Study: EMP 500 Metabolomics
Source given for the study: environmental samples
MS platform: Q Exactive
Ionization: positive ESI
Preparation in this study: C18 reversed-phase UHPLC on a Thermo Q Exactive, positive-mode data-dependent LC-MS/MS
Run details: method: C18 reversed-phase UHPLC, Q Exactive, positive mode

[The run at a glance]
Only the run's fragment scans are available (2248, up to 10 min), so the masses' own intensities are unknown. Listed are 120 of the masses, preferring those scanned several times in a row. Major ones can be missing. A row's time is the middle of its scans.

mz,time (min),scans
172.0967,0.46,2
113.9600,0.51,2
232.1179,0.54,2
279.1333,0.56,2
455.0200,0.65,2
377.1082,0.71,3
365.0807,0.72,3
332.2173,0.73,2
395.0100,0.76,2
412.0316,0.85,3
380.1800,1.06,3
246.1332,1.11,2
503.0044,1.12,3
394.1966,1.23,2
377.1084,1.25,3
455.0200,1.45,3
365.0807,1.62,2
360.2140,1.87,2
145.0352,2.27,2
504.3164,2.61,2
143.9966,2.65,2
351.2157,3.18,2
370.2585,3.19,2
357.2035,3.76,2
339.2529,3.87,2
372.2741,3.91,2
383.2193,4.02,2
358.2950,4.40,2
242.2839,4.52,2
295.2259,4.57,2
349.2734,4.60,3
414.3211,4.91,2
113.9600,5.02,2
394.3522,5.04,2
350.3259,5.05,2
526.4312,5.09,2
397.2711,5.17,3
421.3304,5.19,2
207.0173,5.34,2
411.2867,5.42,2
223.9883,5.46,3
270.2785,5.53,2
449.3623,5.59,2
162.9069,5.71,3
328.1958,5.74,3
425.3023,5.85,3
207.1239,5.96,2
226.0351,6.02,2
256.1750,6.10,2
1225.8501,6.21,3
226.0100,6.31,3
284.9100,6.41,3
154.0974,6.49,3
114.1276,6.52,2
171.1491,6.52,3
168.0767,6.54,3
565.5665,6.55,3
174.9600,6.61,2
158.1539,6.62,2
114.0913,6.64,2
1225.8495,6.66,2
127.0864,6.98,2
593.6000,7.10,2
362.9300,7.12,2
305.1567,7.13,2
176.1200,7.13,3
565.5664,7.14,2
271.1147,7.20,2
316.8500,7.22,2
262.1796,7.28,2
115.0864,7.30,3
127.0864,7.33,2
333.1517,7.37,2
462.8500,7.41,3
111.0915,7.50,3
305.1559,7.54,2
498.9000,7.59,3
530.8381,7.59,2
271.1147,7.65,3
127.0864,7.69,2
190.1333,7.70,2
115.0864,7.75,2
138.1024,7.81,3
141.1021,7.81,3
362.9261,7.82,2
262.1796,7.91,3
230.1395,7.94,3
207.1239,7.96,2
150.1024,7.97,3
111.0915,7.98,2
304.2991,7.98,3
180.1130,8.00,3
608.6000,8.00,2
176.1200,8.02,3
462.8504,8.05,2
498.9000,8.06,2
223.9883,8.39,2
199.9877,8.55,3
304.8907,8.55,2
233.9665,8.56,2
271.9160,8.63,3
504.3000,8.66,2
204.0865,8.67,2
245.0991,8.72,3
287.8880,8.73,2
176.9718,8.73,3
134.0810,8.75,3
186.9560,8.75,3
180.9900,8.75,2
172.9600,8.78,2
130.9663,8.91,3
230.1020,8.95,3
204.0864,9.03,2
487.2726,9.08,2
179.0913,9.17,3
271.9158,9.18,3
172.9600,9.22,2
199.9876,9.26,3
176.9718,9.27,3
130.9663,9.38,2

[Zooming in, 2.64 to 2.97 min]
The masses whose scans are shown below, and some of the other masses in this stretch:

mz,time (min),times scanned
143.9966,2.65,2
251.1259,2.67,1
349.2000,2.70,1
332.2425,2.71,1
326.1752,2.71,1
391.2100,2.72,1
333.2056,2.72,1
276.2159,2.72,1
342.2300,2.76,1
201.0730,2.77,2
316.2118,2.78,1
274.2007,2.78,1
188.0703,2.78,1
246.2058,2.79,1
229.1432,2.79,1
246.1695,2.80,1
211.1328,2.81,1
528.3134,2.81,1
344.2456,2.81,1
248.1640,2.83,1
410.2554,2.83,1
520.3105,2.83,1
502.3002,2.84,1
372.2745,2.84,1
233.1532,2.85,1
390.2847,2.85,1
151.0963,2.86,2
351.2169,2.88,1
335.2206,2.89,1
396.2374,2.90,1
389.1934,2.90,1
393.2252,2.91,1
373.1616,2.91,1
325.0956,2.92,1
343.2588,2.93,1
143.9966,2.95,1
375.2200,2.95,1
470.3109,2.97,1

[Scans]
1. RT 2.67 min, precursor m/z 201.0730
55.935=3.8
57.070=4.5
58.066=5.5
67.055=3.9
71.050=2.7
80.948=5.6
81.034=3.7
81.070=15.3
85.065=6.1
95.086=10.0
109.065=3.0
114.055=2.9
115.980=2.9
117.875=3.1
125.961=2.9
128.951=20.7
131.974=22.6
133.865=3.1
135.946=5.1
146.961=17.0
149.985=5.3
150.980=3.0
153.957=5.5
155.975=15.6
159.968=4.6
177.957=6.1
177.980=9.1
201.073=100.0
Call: Reads as inorganic or metal-containing ion. Estimated probability 0.80.

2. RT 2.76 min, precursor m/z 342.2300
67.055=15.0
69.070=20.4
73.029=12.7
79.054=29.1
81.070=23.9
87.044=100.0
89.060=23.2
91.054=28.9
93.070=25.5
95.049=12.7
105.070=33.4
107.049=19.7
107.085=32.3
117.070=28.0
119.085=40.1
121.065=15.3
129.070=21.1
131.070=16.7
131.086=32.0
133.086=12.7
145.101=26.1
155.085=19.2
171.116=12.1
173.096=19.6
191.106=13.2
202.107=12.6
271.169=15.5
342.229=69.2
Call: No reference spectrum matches. No formula scored well. By mass alone: 131.086 C10H11+, 119.085 C9H11+, 107.085 C8H11+, 105.070 C8H9+, 87.044 C4H7O2+.

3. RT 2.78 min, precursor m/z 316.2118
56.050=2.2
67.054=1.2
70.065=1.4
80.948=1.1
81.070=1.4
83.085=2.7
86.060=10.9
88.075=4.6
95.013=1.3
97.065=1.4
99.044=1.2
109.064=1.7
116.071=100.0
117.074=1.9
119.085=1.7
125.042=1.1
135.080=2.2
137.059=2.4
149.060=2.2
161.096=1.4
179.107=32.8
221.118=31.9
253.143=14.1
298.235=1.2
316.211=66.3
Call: Tentative composition C16H30NO5+. Estimated probability 0.65.

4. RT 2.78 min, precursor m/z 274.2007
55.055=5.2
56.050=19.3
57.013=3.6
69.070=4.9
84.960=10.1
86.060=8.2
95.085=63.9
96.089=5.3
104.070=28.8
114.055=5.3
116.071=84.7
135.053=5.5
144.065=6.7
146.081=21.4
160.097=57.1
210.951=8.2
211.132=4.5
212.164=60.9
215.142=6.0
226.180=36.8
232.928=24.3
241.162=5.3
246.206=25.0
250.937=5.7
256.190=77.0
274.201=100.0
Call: Tentative composition C14H28NO4+. Estimated probability 0.55.

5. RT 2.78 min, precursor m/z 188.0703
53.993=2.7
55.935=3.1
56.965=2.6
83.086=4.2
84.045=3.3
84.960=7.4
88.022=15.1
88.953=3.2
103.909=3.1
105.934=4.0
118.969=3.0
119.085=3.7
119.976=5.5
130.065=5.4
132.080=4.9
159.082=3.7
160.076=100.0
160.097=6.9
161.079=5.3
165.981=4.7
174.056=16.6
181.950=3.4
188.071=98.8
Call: The ion is C11H10NO2+. Estimated probability 0.99.

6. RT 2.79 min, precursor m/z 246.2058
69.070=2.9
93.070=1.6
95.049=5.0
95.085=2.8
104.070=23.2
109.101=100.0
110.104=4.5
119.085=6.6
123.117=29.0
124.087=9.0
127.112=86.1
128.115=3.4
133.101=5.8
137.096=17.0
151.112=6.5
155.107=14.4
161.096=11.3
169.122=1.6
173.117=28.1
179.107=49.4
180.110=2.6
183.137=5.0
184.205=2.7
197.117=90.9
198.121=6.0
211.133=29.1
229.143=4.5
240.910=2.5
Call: The ion is C13H28NO3+. Estimated probability 0.96.

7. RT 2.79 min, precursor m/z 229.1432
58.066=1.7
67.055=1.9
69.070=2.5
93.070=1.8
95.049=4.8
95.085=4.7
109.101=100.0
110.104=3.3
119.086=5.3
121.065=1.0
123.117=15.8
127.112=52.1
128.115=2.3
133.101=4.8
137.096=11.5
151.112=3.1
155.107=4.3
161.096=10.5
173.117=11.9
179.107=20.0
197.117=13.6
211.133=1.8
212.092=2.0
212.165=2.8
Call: Ion C12H21O4+, likely [M+H]+ of C12H20O4; structure open. Estimated probability 0.99.

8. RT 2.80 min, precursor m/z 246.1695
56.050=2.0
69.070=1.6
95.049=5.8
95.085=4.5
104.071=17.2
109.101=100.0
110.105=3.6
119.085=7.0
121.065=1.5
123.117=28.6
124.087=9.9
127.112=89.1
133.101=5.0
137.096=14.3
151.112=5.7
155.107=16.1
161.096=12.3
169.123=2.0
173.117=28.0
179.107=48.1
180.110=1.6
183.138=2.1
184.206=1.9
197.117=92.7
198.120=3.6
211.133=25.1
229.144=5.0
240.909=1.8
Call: Comes out with scan 7, and the two masses fit one molecule, C12H20O4, as [M+H]+ there and [M+NH4]+ here. So this ion is probably C12H24NO4+.

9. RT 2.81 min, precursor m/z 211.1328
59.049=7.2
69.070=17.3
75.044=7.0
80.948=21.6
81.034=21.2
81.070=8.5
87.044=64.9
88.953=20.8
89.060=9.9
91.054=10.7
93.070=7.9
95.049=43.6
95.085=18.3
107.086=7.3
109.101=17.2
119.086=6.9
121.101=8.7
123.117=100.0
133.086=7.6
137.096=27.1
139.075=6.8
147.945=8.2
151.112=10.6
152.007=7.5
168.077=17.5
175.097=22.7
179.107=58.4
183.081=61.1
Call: The ion is C12H19O3+. Estimated probability 1.00.

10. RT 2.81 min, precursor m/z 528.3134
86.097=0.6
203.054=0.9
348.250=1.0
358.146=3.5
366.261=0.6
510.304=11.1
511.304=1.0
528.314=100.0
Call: Tentative composition C25H47NNaO9+. Estimated probability 0.51.

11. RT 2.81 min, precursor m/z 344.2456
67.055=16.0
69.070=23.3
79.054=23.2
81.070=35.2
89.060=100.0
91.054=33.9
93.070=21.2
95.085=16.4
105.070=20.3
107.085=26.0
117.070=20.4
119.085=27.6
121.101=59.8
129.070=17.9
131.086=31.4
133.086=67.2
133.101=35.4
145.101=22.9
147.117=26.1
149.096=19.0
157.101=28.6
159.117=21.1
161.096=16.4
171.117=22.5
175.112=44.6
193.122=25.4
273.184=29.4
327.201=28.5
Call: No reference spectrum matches. No formula scored well. By mass alone: 133.101 C10H13+, 121.101 C9H13+, 91.054 C7H7+, 89.060 C4H9O2+, 81.070 C6H9+.

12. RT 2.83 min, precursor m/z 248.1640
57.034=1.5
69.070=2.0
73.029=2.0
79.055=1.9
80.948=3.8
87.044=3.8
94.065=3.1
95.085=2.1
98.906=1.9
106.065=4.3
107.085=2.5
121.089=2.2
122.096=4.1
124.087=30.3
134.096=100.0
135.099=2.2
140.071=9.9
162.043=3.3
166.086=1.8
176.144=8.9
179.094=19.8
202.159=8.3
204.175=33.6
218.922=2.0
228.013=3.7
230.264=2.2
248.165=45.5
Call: The ion is C15H22NO2+. Estimated probability 0.99.

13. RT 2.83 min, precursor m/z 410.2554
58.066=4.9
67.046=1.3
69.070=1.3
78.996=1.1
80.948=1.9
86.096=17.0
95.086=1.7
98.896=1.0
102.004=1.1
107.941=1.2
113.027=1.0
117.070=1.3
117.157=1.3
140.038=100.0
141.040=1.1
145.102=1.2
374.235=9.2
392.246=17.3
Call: Tentative composition C22H36NO6+. A better scan would help confirm this. Some main peaks are unassigned, so the spectrum may be mixed.

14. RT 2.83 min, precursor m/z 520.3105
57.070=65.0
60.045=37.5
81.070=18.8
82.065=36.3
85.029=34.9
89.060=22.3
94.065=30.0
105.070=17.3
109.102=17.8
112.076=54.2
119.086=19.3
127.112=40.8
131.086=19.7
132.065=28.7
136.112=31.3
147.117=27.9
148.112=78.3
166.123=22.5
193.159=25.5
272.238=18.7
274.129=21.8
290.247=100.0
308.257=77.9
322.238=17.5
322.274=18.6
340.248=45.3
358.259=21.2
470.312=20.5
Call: Tentative composition C25H46NO10+. Another ion of the same compound would help confirm this. Estimated probability 0.87.

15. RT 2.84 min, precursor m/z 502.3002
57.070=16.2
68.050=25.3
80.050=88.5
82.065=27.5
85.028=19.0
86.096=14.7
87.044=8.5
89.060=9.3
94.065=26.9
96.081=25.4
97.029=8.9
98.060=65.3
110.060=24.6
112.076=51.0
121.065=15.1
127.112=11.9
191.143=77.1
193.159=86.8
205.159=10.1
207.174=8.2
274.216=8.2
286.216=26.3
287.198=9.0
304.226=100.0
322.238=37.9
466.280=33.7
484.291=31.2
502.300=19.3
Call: Ion C25H44NO9+, likely [M+H]+ of C25H43NO9; structure open. Estimated probability 0.94.

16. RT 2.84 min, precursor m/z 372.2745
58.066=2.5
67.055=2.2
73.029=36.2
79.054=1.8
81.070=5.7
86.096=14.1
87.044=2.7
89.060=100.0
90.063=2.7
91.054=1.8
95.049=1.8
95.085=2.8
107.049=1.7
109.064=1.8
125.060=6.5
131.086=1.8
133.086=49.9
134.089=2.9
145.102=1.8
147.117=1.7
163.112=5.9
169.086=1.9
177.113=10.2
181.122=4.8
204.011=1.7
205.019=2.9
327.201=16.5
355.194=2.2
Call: Tentative composition C20H38NO5+. Estimated probability 0.51.

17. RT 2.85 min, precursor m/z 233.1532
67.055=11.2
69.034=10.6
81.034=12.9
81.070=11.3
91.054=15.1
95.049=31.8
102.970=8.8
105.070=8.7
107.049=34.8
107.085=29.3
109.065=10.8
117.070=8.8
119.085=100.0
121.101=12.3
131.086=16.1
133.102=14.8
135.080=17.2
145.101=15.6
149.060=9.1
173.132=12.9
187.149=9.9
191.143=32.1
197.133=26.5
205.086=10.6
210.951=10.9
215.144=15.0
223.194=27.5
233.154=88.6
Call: The ion is C15H21O2+. Estimated probability 1.00.

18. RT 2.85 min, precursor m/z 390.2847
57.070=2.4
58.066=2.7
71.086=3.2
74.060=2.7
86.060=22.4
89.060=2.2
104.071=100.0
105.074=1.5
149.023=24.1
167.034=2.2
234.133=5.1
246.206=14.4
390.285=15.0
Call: Tentative composition C20H40NO6+. A better scan would help confirm this. Estimated probability 0.88.

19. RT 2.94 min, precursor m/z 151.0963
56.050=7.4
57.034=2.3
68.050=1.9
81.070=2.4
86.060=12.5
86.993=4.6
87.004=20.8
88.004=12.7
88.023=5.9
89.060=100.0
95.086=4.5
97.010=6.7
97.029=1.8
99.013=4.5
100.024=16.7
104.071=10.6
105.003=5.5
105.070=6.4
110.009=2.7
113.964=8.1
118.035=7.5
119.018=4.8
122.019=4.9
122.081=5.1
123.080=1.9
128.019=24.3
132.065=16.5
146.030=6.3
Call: Likely Triethylene glycol, OCCOCCOCCO (C6H14O4, [M+H]+). Some main peaks are unassigned, so the spectrum may be mixed.

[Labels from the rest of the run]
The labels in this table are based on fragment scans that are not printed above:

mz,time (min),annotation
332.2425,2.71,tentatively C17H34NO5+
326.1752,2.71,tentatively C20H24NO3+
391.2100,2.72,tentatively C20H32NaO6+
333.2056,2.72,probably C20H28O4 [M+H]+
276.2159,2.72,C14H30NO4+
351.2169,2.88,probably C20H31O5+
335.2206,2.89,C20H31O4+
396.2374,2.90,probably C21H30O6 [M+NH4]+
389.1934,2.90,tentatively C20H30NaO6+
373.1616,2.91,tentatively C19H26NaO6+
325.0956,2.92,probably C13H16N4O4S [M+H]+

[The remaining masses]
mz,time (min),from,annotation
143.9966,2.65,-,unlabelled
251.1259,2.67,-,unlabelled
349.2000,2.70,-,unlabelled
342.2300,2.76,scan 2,unlabelled
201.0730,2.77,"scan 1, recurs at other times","probably an inorganic or metal-containing ion (perhaps background, or a peak's tail)"
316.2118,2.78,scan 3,tentatively C16H30NO5+
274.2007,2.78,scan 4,tentatively C14H28NO4+
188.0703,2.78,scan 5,C11H10NO2+
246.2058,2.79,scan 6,C13H28NO3+
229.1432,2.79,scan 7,probably C12H20O4 [M+H]+
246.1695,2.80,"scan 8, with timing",probably [M+NH4]+ of the molecule that gives 229.1432 (C12H20O4)
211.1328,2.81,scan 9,C12H19O3+
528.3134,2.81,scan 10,tentatively C25H47NNaO9+
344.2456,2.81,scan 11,unlabelled
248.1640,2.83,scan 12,C15H22NO2+
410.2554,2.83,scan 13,tentatively C22H36NO6+ (the spectrum may be mixed)
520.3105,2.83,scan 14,tentatively C25H46NO10+
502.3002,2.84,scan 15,probably C25H43NO9 [M+H]+
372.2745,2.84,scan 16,tentatively C20H38NO5+
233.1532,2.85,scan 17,C15H21O2+
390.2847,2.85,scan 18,tentatively C20H40NO6+
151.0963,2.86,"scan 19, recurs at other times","likely Triethylene glycol, C6H14O4 [M+H]+ (the spectrum may be mixed), usually a lab contaminant (perhaps background, or a peak's tail)"
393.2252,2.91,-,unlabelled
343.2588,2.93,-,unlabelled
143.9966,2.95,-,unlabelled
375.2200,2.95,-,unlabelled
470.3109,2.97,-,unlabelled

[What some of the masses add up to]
- At 2.79 min, 2 masses probably come from one molecule, C12H20O4: 229.1432 [M+H]+ and 246.1695 [M+NH4]+.